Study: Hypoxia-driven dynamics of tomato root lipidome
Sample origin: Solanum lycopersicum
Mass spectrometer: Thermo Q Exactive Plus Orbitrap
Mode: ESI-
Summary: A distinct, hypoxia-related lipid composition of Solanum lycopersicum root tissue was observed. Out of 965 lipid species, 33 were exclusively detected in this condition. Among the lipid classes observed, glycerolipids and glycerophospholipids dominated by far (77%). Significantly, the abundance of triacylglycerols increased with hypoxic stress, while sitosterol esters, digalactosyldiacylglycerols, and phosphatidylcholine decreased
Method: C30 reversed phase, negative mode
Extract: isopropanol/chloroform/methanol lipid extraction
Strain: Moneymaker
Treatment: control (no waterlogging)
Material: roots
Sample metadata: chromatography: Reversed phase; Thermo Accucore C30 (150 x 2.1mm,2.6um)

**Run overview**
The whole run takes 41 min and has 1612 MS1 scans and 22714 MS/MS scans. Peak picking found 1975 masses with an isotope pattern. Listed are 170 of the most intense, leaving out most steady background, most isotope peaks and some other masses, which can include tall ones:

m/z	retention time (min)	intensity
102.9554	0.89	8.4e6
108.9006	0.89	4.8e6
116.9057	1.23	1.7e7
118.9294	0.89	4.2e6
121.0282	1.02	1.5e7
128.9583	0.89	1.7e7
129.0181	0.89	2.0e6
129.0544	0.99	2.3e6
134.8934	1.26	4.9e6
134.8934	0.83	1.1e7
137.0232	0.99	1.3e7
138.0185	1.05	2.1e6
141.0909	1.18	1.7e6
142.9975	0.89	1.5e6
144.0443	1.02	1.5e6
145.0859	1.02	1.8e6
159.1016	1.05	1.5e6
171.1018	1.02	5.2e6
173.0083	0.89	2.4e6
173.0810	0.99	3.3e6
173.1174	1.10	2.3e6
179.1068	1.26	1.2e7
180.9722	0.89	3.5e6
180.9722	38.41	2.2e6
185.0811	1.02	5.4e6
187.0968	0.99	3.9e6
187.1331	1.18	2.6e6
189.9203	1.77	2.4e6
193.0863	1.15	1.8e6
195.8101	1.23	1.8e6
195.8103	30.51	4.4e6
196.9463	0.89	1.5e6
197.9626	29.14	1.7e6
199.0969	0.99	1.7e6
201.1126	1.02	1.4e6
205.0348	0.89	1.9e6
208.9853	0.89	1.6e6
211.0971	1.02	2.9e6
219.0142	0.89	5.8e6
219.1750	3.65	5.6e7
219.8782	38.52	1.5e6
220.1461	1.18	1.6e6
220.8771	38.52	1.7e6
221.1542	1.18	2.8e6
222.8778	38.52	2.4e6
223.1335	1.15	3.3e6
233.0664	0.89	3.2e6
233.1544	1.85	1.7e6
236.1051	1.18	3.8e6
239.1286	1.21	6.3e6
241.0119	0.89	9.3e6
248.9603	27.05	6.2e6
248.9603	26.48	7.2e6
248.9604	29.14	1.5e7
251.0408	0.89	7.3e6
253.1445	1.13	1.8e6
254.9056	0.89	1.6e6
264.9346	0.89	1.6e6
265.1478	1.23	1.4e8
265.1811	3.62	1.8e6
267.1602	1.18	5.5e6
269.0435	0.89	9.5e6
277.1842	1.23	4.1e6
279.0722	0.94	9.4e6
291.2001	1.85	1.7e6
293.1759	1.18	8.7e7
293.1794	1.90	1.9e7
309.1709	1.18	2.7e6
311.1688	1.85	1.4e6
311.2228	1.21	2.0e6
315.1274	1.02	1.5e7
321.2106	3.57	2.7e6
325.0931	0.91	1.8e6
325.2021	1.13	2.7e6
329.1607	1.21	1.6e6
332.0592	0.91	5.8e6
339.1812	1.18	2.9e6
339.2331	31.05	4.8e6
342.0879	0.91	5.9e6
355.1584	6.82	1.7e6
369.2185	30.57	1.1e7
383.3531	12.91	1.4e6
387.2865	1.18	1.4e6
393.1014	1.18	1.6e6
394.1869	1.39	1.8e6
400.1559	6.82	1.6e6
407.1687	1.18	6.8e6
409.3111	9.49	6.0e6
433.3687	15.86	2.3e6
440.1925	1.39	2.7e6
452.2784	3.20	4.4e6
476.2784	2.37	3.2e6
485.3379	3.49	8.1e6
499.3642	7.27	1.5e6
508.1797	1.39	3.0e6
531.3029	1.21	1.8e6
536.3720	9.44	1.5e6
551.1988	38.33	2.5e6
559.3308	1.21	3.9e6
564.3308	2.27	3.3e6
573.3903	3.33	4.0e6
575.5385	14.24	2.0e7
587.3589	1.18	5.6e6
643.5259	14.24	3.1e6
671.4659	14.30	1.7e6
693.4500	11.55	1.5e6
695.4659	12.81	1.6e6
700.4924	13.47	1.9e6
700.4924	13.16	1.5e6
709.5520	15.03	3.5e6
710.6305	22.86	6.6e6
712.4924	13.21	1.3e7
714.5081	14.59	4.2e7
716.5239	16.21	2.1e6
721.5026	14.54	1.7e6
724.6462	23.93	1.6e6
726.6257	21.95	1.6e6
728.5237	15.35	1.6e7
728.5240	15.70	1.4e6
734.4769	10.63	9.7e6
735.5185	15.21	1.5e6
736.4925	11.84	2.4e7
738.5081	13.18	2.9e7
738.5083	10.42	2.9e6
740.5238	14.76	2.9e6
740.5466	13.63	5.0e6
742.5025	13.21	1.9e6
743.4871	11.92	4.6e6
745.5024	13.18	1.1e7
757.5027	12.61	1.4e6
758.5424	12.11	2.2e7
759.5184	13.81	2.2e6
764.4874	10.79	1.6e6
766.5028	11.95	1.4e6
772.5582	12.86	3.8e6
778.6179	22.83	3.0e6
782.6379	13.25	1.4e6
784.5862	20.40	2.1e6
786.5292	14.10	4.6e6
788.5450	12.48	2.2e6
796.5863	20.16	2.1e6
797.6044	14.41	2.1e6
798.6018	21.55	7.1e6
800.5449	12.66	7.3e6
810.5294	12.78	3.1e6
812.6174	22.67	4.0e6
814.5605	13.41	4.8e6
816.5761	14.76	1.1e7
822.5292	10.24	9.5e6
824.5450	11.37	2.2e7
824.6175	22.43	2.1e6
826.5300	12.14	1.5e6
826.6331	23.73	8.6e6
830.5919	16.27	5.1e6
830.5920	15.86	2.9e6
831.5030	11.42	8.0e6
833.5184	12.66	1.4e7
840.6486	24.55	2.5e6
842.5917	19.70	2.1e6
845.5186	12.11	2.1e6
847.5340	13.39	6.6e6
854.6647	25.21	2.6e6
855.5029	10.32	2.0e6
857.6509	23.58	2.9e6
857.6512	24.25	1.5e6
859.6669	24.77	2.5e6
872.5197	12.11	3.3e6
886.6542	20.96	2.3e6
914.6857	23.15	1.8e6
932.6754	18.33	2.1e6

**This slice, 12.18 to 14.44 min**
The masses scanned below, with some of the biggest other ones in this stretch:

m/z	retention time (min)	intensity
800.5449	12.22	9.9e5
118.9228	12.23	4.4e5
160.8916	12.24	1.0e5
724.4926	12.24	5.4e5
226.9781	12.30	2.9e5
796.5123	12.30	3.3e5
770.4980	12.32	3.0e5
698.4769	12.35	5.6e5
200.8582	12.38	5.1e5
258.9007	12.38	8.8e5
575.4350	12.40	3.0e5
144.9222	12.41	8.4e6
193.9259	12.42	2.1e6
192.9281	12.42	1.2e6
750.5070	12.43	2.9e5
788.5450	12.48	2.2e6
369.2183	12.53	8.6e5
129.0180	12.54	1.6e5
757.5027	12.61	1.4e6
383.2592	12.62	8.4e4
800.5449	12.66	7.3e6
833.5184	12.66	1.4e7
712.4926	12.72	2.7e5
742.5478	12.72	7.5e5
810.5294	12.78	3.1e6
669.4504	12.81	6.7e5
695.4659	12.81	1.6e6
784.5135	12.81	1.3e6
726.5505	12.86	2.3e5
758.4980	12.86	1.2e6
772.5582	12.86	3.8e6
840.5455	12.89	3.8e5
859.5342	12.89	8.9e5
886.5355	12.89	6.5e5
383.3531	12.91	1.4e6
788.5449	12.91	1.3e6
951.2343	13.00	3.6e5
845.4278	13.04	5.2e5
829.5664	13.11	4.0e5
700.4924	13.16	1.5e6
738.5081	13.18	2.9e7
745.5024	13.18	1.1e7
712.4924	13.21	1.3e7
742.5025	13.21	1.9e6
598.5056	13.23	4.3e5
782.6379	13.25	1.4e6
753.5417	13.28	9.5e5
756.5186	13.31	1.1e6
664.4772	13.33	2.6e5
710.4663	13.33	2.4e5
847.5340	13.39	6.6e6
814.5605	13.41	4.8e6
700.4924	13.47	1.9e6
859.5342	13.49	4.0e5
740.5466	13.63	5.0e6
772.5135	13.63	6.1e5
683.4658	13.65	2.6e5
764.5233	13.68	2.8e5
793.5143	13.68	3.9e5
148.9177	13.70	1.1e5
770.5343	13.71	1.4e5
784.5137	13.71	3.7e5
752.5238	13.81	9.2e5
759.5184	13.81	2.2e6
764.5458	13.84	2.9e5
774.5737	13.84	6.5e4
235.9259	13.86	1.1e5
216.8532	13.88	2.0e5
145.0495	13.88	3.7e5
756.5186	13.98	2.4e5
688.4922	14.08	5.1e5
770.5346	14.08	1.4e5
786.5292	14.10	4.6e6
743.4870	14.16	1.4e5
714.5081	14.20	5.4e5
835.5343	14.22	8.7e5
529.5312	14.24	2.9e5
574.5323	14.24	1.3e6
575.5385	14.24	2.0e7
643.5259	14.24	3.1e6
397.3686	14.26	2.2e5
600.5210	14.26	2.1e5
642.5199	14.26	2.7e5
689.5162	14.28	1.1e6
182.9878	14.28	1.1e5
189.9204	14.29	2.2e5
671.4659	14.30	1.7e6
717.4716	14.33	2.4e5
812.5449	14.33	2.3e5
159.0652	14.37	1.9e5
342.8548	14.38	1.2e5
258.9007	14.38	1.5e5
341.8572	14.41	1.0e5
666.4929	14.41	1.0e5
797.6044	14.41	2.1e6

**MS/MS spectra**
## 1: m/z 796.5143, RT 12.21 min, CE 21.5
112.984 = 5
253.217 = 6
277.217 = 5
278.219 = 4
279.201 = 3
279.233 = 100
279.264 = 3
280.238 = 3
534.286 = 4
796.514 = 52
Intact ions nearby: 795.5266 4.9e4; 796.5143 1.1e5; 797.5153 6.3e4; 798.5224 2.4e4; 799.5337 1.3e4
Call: Best ion formula, uncertain: C43H75NO10P-. Another ion of the same compound would help confirm this.
Peaks:
- 796.514 precursor
- 279.233 C18H31O2-
- 277.217 C18H29O2-
- 253.217 C16H29O2-

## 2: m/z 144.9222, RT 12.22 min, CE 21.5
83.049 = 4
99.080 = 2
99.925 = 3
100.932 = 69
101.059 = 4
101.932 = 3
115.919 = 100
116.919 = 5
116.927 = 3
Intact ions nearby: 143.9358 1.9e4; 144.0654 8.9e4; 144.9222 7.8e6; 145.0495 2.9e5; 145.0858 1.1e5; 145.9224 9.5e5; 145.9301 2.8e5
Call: Likely inorganic or metal-containing ion.

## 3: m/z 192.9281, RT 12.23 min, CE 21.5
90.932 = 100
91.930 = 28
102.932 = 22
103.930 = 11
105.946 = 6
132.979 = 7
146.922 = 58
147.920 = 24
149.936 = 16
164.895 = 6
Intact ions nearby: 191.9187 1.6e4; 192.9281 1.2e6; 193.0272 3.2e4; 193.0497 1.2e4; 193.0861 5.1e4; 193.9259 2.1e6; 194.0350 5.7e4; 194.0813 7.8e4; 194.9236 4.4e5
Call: Likely inorganic or metal-containing ion.

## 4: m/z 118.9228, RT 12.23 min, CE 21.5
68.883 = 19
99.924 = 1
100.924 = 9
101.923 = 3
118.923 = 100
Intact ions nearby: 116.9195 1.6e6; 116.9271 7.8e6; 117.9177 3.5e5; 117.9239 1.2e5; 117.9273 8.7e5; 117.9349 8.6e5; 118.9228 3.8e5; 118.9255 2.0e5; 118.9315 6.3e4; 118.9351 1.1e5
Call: Likely inorganic or metal-containing ion. This scan alone may not settle the call. The spectrum may be mixed.

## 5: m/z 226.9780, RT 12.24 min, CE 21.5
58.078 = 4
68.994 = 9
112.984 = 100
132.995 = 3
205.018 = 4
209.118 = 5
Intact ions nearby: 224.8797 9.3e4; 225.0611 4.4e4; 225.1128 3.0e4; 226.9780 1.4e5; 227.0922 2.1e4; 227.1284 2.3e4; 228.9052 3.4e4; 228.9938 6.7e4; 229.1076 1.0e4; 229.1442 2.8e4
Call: Likely inorganic or metal-containing ion. This scan alone may not settle the call.

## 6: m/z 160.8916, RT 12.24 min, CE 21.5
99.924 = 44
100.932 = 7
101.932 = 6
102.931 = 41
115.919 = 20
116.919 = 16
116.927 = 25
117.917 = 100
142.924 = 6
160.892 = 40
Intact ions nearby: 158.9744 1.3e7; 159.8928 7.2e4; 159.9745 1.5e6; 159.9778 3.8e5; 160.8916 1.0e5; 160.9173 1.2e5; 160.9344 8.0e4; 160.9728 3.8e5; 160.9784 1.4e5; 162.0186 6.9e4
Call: Likely inorganic or metal-containing ion. The spectrum may be mixed.

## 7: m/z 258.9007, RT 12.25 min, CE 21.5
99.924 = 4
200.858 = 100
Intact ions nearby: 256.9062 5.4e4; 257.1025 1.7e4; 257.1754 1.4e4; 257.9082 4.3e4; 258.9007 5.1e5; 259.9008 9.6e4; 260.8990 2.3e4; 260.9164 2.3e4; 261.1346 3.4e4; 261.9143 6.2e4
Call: Likely inorganic or metal-containing ion. This scan alone may not settle the call.

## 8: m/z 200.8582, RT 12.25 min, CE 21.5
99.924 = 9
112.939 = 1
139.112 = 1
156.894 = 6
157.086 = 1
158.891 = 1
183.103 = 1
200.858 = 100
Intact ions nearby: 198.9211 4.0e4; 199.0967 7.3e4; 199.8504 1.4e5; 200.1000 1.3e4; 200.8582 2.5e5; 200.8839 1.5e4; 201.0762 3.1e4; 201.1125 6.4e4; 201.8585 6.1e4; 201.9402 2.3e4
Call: Likely inorganic or metal-containing ion.

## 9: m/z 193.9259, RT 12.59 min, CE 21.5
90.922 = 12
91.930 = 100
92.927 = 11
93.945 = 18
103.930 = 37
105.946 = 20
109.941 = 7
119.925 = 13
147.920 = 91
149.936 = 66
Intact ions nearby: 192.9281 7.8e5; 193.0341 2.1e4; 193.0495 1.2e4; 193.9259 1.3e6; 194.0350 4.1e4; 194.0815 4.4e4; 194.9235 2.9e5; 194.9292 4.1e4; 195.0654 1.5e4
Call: Likely inorganic or metal-containing ion.

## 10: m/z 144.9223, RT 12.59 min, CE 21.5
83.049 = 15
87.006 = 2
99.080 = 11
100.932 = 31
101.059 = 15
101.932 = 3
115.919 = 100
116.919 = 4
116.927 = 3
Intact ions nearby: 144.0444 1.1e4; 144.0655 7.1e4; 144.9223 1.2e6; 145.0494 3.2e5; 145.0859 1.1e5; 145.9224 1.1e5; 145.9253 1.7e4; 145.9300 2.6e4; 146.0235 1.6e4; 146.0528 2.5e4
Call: Likely inorganic or metal-containing ion.

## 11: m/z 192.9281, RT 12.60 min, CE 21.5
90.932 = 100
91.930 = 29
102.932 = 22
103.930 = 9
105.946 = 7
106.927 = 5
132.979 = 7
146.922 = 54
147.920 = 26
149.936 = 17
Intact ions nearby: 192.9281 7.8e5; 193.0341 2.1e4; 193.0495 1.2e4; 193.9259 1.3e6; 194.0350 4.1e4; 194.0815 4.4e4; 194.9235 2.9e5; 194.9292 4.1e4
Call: Likely inorganic or metal-containing ion.

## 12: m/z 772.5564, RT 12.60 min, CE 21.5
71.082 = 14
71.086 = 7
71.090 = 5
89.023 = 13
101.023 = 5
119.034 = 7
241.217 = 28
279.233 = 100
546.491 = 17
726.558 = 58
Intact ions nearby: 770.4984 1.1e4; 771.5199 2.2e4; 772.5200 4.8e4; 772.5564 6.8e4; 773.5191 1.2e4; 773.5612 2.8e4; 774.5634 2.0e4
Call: Best ion formula, uncertain: C42H78NO11-. This scan alone may not settle the call.
Peaks:
- 279.233 C18H31O2-
- 241.217 C15H29O2-
- 71.086 C5H11-

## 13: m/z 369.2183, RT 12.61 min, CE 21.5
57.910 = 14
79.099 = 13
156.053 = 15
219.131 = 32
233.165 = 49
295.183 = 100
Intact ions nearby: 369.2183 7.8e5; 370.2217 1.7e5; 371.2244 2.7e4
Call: Best ion formula, uncertain: C22H29N2O3-. This scan alone may not settle the call.

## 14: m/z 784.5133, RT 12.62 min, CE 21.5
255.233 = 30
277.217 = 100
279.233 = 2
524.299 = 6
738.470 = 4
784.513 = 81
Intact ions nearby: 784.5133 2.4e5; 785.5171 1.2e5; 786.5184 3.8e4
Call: Probably PS 36:3, C42H76NO10P, as [M-H]-.
Peaks:
- 784.513 precursor
- 738.470 C40H69NO9P-
- 524.299 C24H47NO9P-
- 277.217 C18H29O2-
- 255.233 C16H31O2-

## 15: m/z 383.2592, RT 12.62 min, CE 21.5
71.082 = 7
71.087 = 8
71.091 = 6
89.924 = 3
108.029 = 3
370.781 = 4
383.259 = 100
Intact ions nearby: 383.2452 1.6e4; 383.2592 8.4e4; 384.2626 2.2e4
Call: The ion is C25H35O3-. This scan alone may not settle the call.

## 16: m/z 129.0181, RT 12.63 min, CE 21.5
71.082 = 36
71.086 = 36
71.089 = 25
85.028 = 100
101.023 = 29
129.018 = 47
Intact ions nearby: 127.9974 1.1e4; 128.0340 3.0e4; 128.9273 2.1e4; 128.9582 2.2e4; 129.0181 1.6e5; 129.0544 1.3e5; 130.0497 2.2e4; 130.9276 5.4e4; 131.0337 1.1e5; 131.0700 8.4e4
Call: Likely inorganic or metal-containing ion. This scan alone may not settle the call. The spectrum may be mixed.

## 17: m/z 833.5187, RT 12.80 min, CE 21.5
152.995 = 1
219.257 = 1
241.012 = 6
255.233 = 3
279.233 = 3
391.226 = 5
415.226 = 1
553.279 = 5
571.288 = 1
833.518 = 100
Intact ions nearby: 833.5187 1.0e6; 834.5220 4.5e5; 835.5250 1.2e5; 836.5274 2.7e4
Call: Level 3: PI 16:0_18:2 | C43H79O13P | [M-H]-. Chain lengths come from the fragments; sn-positions and double-bond positions are open.
Peaks:
- 833.518 precursor
- 571.288 C25H48O12P-
- 553.279 C25H46O11P-
- 415.226 C21H36O6P-
- 391.226 C19H36O6P-
- 279.233 C18H31O2-
- 255.233 C16H31O2-
- 241.012 C6H10O8P-
- 152.995 C3H6O5P-

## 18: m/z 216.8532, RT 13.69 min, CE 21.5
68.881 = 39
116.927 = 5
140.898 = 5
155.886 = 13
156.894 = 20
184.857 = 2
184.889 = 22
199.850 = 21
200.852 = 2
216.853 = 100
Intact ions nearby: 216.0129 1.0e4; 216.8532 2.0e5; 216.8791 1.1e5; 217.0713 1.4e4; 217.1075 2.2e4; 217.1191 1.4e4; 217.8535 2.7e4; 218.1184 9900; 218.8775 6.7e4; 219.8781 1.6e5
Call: Likely inorganic or metal-containing ion.

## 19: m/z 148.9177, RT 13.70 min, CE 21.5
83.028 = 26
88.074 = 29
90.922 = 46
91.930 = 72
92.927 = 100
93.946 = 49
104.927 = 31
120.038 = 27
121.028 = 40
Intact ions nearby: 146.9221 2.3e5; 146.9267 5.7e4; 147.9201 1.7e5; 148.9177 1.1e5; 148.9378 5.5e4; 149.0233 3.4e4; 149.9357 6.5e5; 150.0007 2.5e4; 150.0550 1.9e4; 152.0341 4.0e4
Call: Likely inorganic or metal-containing ion.

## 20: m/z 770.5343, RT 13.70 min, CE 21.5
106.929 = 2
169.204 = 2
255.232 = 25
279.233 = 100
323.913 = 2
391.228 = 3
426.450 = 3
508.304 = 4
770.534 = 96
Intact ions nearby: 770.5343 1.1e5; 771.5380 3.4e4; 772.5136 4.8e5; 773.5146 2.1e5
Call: Probably PS O-36:3, C42H78NO9P, as [M-H]-.
Peaks:
- 770.534 precursor
- 508.304 C24H47NO8P-
- 279.233 C18H31O2-
- 255.232 C16H31O2-

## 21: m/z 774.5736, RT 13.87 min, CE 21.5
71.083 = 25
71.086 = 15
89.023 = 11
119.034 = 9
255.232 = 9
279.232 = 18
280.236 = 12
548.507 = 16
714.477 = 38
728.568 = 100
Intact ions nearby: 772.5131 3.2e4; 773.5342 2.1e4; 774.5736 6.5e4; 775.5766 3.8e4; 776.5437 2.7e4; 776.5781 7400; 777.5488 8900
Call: The ion is C42H80NO11-.
Peaks:
- 728.568 C41H78NO9-
- 279.232 C18H31O2-
- 255.232 C16H31O2-
- 71.086 C5H11-

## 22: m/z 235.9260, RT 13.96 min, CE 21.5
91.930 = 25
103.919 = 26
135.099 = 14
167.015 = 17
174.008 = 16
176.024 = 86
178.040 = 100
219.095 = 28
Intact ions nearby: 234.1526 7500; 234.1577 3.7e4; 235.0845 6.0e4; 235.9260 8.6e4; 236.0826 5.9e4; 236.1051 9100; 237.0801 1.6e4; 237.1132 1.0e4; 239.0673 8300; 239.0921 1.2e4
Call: Likely inorganic or metal-containing ion. This scan alone may not settle the call.

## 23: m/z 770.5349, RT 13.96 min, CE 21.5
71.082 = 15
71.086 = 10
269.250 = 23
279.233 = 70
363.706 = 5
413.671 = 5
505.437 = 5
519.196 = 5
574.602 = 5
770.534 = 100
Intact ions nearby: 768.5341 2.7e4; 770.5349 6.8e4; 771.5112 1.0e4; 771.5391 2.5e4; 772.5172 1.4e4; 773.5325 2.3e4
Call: C42H77NO9P-; most likely C42H78NO9P as [M-H]-. No structure assigned. Class: Glycerophospholipids. This scan alone may not settle the call.
Peaks:
- 770.534 precursor
- 279.233 C18H31O2-
- 71.086 C5H11-

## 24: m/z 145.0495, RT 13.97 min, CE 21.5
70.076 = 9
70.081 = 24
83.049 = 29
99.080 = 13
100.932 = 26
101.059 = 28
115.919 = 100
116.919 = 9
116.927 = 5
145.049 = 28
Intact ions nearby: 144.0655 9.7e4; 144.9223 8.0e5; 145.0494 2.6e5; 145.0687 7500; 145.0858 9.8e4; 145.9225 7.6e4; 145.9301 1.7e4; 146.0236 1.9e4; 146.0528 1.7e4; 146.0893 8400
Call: Likely inorganic or metal-containing ion. This scan alone may not settle the call. The spectrum may be mixed.

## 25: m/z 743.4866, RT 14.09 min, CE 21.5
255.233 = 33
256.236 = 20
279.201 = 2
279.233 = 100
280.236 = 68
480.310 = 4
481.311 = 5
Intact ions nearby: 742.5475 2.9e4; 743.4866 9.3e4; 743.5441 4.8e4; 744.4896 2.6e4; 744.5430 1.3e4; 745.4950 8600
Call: The ion is C40H72O10P-. Class: Glycerophospholipids.
Peaks:
- 279.233 C18H31O2-
- 255.233 C16H31O2-

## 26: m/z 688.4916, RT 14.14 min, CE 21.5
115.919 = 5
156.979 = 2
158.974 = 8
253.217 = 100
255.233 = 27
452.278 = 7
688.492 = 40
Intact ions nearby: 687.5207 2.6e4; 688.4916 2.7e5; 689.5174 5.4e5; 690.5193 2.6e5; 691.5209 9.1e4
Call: Level 3: PE 16:0_16:1 | C37H72NO8P | [M-H]-. Chain lengths come from the fragments; sn-positions and double-bond positions are open.
Peaks:
- 688.492 precursor
- 452.278 C21H43NO7P-
- 255.233 C16H31O2-
- 253.217 C16H29O2-

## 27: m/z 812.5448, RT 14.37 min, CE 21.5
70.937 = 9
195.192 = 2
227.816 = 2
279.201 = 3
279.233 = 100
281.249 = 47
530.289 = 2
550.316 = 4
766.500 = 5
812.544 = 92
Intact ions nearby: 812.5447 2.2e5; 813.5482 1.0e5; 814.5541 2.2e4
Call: C44H79NO10P-; most likely C44H80NO10P as [M-H]-. No structure assigned.
Peaks:
- 812.544 precursor
- 281.249 C18H33O2-
- 279.233 C18H31O2-

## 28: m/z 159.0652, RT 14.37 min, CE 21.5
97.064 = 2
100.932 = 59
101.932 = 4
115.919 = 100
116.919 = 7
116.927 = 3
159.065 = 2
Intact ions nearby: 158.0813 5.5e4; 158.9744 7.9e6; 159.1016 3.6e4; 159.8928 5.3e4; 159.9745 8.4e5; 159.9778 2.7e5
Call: Likely inorganic or metal-containing ion. The spectrum may be mixed.

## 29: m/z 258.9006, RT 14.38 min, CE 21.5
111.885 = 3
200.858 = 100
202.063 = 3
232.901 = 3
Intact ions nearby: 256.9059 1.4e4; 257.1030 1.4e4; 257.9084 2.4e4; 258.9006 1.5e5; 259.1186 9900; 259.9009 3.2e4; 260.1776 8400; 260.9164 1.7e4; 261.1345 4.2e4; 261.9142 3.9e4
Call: Likely inorganic or metal-containing ion.

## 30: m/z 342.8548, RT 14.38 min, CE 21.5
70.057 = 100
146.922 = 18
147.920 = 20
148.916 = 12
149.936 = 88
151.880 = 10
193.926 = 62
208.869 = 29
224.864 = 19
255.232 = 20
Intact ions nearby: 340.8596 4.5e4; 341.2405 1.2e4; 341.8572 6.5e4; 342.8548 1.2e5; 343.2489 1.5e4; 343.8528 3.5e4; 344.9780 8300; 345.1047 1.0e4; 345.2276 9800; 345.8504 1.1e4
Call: Likely inorganic or metal-containing ion.

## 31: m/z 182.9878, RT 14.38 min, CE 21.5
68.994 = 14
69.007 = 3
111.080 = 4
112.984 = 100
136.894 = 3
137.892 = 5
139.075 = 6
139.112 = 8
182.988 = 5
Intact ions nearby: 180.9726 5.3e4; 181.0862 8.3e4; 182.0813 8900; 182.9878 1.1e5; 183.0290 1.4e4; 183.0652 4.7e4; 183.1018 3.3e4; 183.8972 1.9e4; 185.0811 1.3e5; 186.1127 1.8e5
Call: Likely inorganic or metal-containing ion. This scan alone may not settle the call.

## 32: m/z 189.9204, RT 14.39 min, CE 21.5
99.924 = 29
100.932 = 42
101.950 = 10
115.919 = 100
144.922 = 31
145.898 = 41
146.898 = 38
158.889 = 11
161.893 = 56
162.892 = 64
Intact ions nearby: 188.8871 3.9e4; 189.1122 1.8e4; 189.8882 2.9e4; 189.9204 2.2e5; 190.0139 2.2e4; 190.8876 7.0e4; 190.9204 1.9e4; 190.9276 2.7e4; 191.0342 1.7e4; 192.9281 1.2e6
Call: Likely inorganic or metal-containing ion.

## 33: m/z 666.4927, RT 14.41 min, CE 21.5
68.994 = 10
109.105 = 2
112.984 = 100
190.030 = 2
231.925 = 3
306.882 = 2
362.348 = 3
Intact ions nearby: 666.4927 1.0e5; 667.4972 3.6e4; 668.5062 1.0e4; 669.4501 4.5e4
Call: Best ion formula, uncertain: C36H69NNaO8-. Another ion of the same compound would help confirm this.

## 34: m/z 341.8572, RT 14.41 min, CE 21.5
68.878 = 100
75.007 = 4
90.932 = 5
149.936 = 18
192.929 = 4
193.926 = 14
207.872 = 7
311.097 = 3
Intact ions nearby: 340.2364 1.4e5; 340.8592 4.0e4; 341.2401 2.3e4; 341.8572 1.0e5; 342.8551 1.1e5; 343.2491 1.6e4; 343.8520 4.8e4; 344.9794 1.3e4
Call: Likely inorganic or metal-containing ion.

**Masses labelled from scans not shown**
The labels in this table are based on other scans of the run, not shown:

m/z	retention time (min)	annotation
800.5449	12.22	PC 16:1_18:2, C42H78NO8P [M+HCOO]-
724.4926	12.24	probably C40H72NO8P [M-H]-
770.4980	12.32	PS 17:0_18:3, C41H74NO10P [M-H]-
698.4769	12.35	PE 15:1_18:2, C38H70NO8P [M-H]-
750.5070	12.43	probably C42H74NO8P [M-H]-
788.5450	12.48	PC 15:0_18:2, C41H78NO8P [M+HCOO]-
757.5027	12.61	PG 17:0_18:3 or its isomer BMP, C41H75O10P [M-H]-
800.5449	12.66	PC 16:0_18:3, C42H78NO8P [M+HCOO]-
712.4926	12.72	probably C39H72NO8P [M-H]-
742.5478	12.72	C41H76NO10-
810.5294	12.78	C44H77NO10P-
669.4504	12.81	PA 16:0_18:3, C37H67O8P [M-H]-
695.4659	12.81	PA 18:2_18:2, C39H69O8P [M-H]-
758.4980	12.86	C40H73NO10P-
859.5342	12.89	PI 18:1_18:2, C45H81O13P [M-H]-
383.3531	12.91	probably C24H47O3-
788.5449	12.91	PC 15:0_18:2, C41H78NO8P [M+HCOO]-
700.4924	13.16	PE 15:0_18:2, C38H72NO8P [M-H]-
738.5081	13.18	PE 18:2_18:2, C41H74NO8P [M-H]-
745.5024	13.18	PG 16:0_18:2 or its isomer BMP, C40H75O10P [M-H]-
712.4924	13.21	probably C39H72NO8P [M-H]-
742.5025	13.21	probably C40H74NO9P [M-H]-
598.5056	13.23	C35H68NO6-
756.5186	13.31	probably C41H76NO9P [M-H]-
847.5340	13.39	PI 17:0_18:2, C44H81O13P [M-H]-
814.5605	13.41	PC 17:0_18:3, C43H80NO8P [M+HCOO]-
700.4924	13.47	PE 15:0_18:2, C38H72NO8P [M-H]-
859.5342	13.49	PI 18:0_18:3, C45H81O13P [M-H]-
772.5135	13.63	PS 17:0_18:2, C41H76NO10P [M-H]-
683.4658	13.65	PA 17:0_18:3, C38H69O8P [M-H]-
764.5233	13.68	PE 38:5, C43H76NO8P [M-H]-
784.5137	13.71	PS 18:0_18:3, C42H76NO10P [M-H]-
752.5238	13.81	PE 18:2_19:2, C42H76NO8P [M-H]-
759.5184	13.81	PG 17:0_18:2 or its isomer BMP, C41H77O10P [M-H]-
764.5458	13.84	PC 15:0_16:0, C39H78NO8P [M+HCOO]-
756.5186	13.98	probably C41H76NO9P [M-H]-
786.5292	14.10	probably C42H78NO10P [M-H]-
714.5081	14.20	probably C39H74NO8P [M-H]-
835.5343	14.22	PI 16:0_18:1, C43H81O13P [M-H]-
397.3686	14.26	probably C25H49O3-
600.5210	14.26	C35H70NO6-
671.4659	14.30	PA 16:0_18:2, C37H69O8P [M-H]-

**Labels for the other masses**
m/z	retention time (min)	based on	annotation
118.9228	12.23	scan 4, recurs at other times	probably an inorganic or metal-containing ion (perhaps background, or a peak's tail)
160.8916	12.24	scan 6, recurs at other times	probably an inorganic or metal-containing ion (perhaps background, or a peak's tail)
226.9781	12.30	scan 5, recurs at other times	probably an inorganic or metal-containing ion (perhaps background, or a peak's tail)
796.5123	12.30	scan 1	tentatively C43H75NO10P-
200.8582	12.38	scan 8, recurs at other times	probably an inorganic or metal-containing ion (perhaps background, or a peak's tail)
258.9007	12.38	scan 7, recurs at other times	probably an inorganic or metal-containing ion (perhaps background, or a peak's tail)
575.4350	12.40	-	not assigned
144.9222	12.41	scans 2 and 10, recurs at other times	probably an inorganic or metal-containing ion (perhaps background, or a peak's tail)
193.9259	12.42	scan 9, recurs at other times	probably an inorganic or metal-containing ion (perhaps background, or a peak's tail)
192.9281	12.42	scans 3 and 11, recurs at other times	probably an inorganic or metal-containing ion (perhaps background, or a peak's tail)
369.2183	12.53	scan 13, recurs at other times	tentatively C22H29N2O3- (perhaps background, or a peak's tail)
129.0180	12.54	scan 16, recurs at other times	probably an inorganic or metal-containing ion (perhaps background, or a peak's tail)
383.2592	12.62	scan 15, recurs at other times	probably C25H35O3- (perhaps background, or a peak's tail)
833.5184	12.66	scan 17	PI 16:0_18:2, C43H79O13P [M-H]-
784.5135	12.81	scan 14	likely PS 36:3, C42H76NO10P [M-H]-
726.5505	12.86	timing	probably [M-H]- of the molecule that gives 772.5582 (tentatively C41H77NO9)
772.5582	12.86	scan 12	tentatively C42H78NO11-, which with 726.5505 and 840.5455 fits [M+HCOO]- of C41H77NO9
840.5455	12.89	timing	probably [M+HCOO+HCOONa]- of the molecule that gives 772.5582 (tentatively C41H77NO9)
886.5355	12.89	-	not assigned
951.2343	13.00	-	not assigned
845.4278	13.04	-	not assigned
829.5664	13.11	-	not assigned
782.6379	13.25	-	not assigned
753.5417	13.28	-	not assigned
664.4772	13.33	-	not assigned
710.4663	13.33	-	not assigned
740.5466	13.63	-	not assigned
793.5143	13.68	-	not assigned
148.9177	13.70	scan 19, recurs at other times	probably an inorganic or metal-containing ion (perhaps background, or a peak's tail)
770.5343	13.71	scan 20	likely PS O-36:3, C42H78NO9P [M-H]-
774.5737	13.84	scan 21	C42H80NO11-
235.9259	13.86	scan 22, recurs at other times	probably an inorganic or metal-containing ion (perhaps background, or a peak's tail)
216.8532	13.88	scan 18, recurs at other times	probably an inorganic or metal-containing ion (perhaps background, or a peak's tail)
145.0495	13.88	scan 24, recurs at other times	probably an inorganic or metal-containing ion (perhaps background, or a peak's tail)
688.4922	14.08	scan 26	PE 16:0_16:1, C37H72NO8P [M-H]-
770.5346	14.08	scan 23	probably C42H78NO9P [M-H]-
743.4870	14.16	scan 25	C40H72O10P-
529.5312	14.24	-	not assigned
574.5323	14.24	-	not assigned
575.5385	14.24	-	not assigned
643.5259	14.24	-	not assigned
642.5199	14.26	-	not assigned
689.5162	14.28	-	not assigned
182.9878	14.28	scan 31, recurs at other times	probably an inorganic or metal-containing ion (perhaps background, or a peak's tail)
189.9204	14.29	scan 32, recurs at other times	probably an inorganic or metal-containing ion (perhaps background, or a peak's tail)
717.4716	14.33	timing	probably [M+HCOO]- of the molecule that gives 671.4659 (PA 16:0_18:2)
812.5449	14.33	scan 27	probably C44H80NO10P [M-H]-
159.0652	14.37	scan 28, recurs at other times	probably an inorganic or metal-containing ion (perhaps background, or a peak's tail)
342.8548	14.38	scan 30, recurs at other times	probably an inorganic or metal-containing ion (perhaps background, or a peak's tail)
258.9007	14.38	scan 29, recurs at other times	probably an inorganic or metal-containing ion (perhaps background, or a peak's tail)
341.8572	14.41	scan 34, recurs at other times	probably an inorganic or metal-containing ion (perhaps background, or a peak's tail)
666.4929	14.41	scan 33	tentatively C36H69NNaO8-
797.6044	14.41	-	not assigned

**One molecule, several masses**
- At 12.86 min, 3 masses probably come from one molecule, C41H77NO9: 772.5582 [M+HCOO]-, 726.5505 [M-H]- and 840.5455 [M+HCOO+HCOONa]-.
- At 14.30 min, 2 masses probably come from one molecule, PA 16:0_18:2 (C37H69O8P): 671.4659 [M-H]- and 717.4716 [M+HCOO]-.